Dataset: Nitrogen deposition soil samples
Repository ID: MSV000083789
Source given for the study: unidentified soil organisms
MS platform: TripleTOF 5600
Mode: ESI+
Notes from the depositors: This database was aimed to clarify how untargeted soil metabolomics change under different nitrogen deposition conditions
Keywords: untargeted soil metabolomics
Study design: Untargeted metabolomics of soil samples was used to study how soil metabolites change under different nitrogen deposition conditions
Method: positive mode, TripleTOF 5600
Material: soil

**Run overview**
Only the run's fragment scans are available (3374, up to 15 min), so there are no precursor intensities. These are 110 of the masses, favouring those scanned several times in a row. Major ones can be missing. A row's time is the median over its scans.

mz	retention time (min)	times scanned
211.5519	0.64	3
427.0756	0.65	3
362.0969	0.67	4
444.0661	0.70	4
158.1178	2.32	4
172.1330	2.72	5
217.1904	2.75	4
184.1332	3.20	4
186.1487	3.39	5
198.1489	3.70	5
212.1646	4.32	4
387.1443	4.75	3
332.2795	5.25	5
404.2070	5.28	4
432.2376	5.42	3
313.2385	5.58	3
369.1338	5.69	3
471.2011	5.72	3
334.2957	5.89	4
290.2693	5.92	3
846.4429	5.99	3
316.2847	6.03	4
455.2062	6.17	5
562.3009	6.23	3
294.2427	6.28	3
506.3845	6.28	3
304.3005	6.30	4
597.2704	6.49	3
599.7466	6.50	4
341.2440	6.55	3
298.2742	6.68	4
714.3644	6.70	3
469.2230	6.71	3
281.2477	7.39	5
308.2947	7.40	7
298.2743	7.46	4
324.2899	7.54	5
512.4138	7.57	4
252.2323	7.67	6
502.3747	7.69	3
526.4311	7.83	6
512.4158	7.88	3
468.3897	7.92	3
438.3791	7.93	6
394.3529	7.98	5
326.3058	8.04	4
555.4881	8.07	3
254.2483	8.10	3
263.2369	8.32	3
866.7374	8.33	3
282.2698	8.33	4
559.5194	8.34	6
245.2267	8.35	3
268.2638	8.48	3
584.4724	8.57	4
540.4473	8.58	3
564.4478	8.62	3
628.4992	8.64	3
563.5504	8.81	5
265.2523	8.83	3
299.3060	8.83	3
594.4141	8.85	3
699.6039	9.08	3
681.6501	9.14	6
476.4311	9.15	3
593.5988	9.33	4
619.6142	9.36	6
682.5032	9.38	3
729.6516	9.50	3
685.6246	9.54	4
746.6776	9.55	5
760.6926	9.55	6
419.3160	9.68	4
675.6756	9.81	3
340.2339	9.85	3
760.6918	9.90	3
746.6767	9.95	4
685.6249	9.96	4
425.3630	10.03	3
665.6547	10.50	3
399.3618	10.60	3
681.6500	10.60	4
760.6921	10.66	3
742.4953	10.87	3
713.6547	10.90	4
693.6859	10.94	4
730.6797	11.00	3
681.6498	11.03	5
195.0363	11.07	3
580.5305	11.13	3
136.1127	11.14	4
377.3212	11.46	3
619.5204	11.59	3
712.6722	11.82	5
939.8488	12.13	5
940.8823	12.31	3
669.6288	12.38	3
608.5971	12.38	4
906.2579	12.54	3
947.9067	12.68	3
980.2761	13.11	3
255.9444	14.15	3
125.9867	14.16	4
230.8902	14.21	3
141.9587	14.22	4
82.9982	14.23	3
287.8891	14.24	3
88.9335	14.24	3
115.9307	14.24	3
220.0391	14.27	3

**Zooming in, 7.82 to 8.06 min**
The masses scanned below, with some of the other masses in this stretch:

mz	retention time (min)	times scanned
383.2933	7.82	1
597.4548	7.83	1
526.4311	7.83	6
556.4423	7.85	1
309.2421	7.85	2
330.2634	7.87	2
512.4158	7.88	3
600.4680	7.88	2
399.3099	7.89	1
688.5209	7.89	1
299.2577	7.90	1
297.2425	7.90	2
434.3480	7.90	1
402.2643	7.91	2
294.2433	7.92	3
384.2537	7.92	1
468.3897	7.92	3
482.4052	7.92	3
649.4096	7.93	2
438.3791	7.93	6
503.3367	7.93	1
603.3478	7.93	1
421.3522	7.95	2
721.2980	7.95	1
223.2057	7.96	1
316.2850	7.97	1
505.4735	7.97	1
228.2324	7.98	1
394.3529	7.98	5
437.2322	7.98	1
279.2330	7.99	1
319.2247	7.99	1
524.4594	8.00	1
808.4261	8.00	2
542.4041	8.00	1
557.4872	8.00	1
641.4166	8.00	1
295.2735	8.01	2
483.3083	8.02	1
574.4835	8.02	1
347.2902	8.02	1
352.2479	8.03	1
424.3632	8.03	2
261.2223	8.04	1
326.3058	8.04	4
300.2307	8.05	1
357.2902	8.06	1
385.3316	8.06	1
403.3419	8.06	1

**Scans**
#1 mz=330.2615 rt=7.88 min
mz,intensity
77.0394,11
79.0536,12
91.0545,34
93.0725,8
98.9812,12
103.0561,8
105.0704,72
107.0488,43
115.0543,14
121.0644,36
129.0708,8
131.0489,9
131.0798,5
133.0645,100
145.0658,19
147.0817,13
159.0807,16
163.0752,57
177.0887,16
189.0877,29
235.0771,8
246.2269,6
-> Peaks explained: 133.0645 C9H9O+, 105.0704 C8H9+. Best ion formula, uncertain: C18H36NO4+. Confidence 0.77.

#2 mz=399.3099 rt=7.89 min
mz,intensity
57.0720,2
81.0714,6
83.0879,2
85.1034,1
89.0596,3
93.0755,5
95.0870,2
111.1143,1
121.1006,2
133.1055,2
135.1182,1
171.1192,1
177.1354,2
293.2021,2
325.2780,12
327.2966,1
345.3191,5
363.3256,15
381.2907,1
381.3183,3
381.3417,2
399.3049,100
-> Best ion formula, uncertain: C21H44NaO5+. Another ion of the same compound would help confirm this.

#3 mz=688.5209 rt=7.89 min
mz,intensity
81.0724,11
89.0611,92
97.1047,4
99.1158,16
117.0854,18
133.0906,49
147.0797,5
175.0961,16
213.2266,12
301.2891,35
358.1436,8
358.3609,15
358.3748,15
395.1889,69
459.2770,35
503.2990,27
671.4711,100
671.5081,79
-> Best ion formula, uncertain: C34H74NO12+. This scan alone may not settle the call.

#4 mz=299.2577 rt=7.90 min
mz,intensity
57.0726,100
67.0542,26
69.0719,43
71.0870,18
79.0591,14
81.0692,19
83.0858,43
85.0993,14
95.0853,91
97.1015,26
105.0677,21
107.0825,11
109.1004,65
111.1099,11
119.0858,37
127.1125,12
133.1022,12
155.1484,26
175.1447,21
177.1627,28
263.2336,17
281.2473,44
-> Mass differences fit H2O to 281.2473. Assigned product ions: 281.2473 C18H33O2+, 119.0858 C9H11+, 109.1004 C8H13+, 97.1015 C7H13+, 95.0853 C7H11+, 83.0858 C6H11+. C18H35O3+; most likely C18H34O3 as [M+H]+. No structure assigned. Confidence 0.78.
Chance of each structure: 27% FA 18:1+1O, CCCCCCCCC1OC1CCCCCCCC(=O)O as [M+H]+; 8% 9,10-Dihydroxystearic acid, CCCCCCCCC(O)C(O)CCCCCCCC(=O)O as [M+H-H2O]+; 4% 12-Oxooctadecanoic acid, CCCCCCC(=O)CCCCCCCCCCC(=O)O as [M+H]+; 4% 6,7-dihydroxyoctadecanoic acid, CCCCCCCCCCCC(O)C(O)CCCCC(=O)O as [M+H-H2O]+; 57% not listed

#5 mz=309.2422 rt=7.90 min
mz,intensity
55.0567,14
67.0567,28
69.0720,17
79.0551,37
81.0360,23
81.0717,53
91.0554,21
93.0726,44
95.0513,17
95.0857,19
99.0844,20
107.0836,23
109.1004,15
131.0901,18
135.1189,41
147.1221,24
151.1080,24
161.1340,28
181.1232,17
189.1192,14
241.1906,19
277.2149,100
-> Mass differences fit CH4O to 277.2149. Composition C19H33O3+; not identified further. This scan alone may not settle the call. Much of the strong signal is not assigned to this ion.

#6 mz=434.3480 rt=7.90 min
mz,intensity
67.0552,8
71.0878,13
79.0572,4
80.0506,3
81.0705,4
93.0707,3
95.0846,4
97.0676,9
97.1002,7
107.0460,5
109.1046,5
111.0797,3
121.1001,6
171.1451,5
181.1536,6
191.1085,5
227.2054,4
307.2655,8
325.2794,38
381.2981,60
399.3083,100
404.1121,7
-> Assigned product ions: 399.3083 C23H43O5+, 381.2981 C23H41O4+, 307.2655 C20H35O2+. C23H48NO6+; most likely C23H44O6 as [M+NH4]+. No structure assigned. Confidence 0.96.

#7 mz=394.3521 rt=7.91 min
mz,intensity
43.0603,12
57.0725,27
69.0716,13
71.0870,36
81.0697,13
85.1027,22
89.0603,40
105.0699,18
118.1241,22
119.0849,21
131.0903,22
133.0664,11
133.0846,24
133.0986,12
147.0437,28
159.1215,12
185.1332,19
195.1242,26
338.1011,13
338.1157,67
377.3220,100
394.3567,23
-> Best ion formula, uncertain: C21H48NO5+. This scan alone may not settle the call.

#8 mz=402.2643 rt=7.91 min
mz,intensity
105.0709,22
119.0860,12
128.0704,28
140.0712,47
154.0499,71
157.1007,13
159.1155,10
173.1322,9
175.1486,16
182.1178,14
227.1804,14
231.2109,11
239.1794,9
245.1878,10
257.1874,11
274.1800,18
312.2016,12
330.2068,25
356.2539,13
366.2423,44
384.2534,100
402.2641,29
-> C24H36NO4+; most likely C24H35NO4 as [M+H]+. No structure assigned. Confidence 0.97.

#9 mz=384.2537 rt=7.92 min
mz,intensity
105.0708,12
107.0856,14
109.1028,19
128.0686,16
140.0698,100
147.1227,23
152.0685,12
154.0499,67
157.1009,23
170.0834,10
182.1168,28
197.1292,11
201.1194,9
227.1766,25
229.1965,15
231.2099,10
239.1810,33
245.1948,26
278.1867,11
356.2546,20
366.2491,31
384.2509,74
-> Appears at about the same time as scan 8, and together they fit one molecule, C24H35NO4, as [M+H]+ there and [M+H-H2O]+ here. The ion is then C24H34NO3+.

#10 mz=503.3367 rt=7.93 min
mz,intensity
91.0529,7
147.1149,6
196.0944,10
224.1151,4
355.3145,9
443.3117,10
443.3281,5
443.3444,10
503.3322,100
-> Best ion formula, uncertain: C25H52KO7+. Another ion of the same compound would help confirm this.

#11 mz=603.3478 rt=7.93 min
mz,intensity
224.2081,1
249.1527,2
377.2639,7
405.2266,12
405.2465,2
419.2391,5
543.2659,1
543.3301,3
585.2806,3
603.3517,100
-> ADC toxin 1, CCC1CC2CCC(O2)C(C)C(=O)OC(CC)CC2CCC(O2)C(C)C(=O)OC(C)CC2CCC(O2)C(C)C(=O)O1; C32H52O9, [M+Na]+. No standard was run. Confidence 0.98.
Chance of each structure for C32H52O9 [M+Na]+: 98% ADC toxin 1, CCC1CC2CCC(O2)C(C)C(=O)OC(CC)CC2CCC(O2)C(C)C(=O)OC(C)CC2CCC(O2)C(C)C(=O)O1; 2% not listed

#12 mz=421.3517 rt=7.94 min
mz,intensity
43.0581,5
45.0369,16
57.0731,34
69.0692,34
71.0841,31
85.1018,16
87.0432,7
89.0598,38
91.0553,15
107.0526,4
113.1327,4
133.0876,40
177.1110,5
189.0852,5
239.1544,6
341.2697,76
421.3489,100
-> Fragments: 341.2697 C20H37O4+, 69.0692 C5H9+. C23H49O6+; most likely C23H48O6 as [M+H]+. No structure assigned. Confidence 0.95.

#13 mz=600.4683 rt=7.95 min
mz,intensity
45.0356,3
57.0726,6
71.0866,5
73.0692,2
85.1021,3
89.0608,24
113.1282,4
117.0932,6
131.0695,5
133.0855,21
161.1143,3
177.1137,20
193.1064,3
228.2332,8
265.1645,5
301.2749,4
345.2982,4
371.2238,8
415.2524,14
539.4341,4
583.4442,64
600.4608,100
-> Mass differences fit NH3 to 583.4442. By mass alone: 89.0608 C4H9O2+, 71.0866 C5H11+. Commonly read as 89.0608 (polyethylene glycol unit), though other structures fit. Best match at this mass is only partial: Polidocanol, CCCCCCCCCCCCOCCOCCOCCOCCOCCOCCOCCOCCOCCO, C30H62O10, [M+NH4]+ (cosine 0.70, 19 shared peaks).

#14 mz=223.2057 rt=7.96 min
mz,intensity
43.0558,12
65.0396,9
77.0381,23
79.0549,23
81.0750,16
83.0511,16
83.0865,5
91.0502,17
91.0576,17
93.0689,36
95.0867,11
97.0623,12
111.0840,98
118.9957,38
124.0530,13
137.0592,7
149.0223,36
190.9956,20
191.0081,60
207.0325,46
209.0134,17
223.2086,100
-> By mass alone: 95.0867 C7H11+, 83.0865 C6H11+, 79.0549 C6H7+, 65.0396 C5H5+, 43.0558 C3H7+.

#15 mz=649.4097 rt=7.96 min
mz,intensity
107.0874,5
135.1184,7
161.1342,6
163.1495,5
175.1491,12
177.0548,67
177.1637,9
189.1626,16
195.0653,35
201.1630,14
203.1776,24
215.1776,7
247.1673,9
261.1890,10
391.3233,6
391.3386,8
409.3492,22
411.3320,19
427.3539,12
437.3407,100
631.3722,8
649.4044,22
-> Assigned product ions: 437.3407 C30H45O2+, 195.0653 C10H11O4+, 177.0548 C10H9O3+. [M+H]+ of C40H56O7; a weak lead is Eucalyptolic acid, COc1cc(C=CC(=O)OC2C(O)CC3(C)C(CCC4(C)C3CC=C3C5CC(C)(C)CCC5(C(=O)O)CCC34C)C2(C)C)ccc1O or something close to it. Confidence 0.50. Class: Prenol lipids.

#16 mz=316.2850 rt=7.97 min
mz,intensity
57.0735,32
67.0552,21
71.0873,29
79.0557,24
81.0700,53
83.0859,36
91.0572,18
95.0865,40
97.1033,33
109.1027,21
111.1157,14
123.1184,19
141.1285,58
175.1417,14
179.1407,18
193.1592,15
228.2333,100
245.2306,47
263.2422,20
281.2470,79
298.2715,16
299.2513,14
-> Comes out with scan 4, and together they fit one molecule, C18H34O3, as [M+H]+ there and [M+NH4]+ here. That would make the ion C18H38NO3+.

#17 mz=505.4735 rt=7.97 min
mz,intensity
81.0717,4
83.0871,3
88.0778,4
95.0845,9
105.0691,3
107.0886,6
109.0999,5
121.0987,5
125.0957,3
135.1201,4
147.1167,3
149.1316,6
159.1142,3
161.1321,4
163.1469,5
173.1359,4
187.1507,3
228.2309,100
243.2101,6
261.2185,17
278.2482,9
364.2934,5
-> Fragments: 278.2482 C18H32NO+, 243.2101 C18H27+, 228.2309 C14H30NO+, 163.1469 C12H19+, 149.1316 C11H17+, 95.0845 C7H11+. Best ion formula, uncertain: C32H61N2O2+. Confidence 0.68.
Chance of each structure for C32H57NO2 [M+NH4]+: 20% CCC=CCC=CCC=CCCCCCCCC(=O)NC(=O)CCCCCCCCCCCCC (in silico); 80% not listed

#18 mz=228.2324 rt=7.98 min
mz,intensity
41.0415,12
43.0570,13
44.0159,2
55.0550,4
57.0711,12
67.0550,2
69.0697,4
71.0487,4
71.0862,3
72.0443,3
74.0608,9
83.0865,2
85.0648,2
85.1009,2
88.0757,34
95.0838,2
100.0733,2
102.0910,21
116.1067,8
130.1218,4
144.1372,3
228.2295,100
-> By mass alone: 88.0757 C4H10NO+, 74.0608 C3H8NO+, 69.0697 C5H9+, 57.0711 C4H9+, 55.0550 C4H7+.

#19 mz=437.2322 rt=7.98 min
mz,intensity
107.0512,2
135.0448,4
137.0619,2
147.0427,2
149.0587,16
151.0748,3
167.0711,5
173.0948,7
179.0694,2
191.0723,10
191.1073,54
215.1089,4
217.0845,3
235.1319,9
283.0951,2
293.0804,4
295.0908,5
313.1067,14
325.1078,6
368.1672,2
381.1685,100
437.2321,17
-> Fragment formulas: 381.1685 C23H25O5+, 191.1073 C12H15O2+. Composition C27H33O5+; not identified further. Confidence 0.93.

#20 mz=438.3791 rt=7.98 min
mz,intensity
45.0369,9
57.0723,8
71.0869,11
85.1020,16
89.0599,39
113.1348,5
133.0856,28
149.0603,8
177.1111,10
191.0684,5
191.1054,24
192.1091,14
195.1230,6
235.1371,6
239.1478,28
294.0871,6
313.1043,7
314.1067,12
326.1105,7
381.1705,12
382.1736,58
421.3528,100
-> Appears at about the same time as scan 12, and the two masses fit one molecule, C23H48O6, as [M+H]+ there and [M+NH4]+ here. That would make the ion C23H52NO6+.
Chance of each structure for C23H48O6 [M+NH4]+: 13% 2-[2-[2-[2-(2-tridecoxyethoxy)ethoxy]ethoxy]ethoxy]ethanol, CCCCCCCCCCCCCOCCOCCOCCOCCOCCO; 9% CC(C)CCCCCCCCCCOCCOCCOCCOCCOCCO; 3% CCCCCCCCCCC(C)COCCOCCOCCOCCOCCO (in silico); 75% not listed

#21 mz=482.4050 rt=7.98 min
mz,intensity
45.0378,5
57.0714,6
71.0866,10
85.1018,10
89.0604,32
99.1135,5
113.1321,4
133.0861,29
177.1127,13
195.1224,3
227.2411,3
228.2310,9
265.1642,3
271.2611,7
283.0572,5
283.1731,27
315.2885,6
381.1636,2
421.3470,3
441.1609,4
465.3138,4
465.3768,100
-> Mass differences fit NH3 to 465.3768. Assigned ions: 465.3768 C25H53O7+, 283.1731 C12H27O7+. C25H56NO7+; most likely C25H52O7 as [M+NH4]+. No structure assigned. Confidence 0.87.
Chance of each structure for C25H52O7 [M+NH4]+: 33% CCCCCCCCCCCCCOCCOCCOCCOCCOCCOCCO; 15% CC(C)CCCCCCCCCCOCCOCCOCCOCCOCCOCCO; 52% not listed

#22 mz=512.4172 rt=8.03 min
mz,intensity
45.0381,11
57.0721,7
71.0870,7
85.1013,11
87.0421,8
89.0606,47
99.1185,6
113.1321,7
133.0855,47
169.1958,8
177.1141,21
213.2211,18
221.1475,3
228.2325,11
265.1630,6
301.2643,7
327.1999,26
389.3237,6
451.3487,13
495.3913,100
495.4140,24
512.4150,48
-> Fragment formulas: 495.3913 C26H55O8+, 327.1999 C14H31O8+, 213.2211 C14H29O+, 133.0855 C6H13O3+, 89.0606 C4H9O2+, 85.1013 C6H13+. Composition C26H58NO8+; not identified further. Confidence 1.00.

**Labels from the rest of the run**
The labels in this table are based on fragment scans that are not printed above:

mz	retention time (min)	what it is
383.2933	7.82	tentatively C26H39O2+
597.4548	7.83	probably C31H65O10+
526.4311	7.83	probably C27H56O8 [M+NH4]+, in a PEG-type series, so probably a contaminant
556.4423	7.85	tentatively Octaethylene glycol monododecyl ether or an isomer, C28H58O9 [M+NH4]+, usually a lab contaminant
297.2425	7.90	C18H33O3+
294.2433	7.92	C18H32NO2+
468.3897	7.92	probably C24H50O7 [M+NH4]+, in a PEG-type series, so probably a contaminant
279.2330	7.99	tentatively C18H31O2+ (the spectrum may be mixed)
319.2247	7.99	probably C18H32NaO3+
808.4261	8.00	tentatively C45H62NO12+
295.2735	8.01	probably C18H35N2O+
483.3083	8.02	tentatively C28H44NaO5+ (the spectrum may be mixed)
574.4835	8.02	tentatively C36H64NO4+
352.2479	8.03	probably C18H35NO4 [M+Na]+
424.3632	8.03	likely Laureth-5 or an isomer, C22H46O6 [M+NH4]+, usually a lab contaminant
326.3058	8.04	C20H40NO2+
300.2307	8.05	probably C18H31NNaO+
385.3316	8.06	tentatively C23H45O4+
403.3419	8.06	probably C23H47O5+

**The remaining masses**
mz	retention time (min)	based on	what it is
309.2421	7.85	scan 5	probably C19H33O3+ (the spectrum may be mixed)
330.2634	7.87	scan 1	tentatively C18H36NO4+
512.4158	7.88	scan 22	C26H58NO8+, in a PEG-type series, so probably a contaminant
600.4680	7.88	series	likely an ethoxylated polymer, one of a series 44.026 Da apart in neutral mass
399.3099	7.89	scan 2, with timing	tentatively C21H44NaO5+, though it may just be [M+H-H2O]+ of the molecule that gives 434.3480 (C23H44O6)
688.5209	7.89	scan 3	tentatively C34H74NO12+
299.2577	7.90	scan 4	probably C18H34O3 [M+H]+
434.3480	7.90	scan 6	probably C23H44O6 [M+NH4]+
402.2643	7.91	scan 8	probably C24H35NO4 [M+H]+
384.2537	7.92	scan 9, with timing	probably [M+H-H2O]+ of the molecule that gives 402.2643 (C24H35NO4)
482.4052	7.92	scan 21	probably C25H52O7 [M+NH4]+, in a PEG-type series, so probably a contaminant
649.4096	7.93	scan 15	tentatively Eucalyptolic acid or an isomer, C40H56O7 [M+H]+
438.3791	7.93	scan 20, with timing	probably [M+NH4]+ of the molecule that gives 421.3522 (C23H48O6)
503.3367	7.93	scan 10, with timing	probably [M+K]+ of the molecule that gives 482.4052 (C25H52O7), in a PEG-type series, so probably a contaminant
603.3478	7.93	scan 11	ADC toxin 1, C32H52O9 [M+Na]+
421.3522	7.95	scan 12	probably C23H48O6 [M+H]+
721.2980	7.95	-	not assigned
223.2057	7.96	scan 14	not assigned
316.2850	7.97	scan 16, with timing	probably [M+NH4]+ of the molecule that gives 299.2577 (C18H34O3)
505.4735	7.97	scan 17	tentatively C32H61N2O2+
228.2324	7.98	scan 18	not assigned
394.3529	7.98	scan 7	tentatively C21H48NO5+, in a PEG-type series, so probably a contaminant
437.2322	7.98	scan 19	C27H33O5+
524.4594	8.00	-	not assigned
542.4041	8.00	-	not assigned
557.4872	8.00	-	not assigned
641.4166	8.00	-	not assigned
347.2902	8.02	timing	probably [M+NH4]+ of the molecule that gives 352.2479 (C18H35NO4)
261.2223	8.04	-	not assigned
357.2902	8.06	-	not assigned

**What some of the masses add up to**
- At 7.90 min, 2 masses probably come from one molecule, C18H34O3: 299.2577 [M+H]+ and 316.2850 [M+NH4]+.
- At 7.91 min, 2 masses probably come from one molecule, C24H35NO4: 402.2643 [M+H]+ and 384.2537 [M+H-H2O]+.
- At 7.92 min, 2 masses probably come from one molecule, C25H52O7, in a PEG-type series, so probably a contaminant: 482.4052 [M+NH4]+ and 503.3367 [M+K]+.
- At 7.95 min, 2 masses probably come from one molecule, C23H48O6: 421.3522 [M+H]+ and 438.3791 [M+NH4]+.
- At 8.03 min, 2 masses probably come from one molecule, C18H35NO4: 352.2479 [M+Na]+ and 347.2902 [M+NH4]+.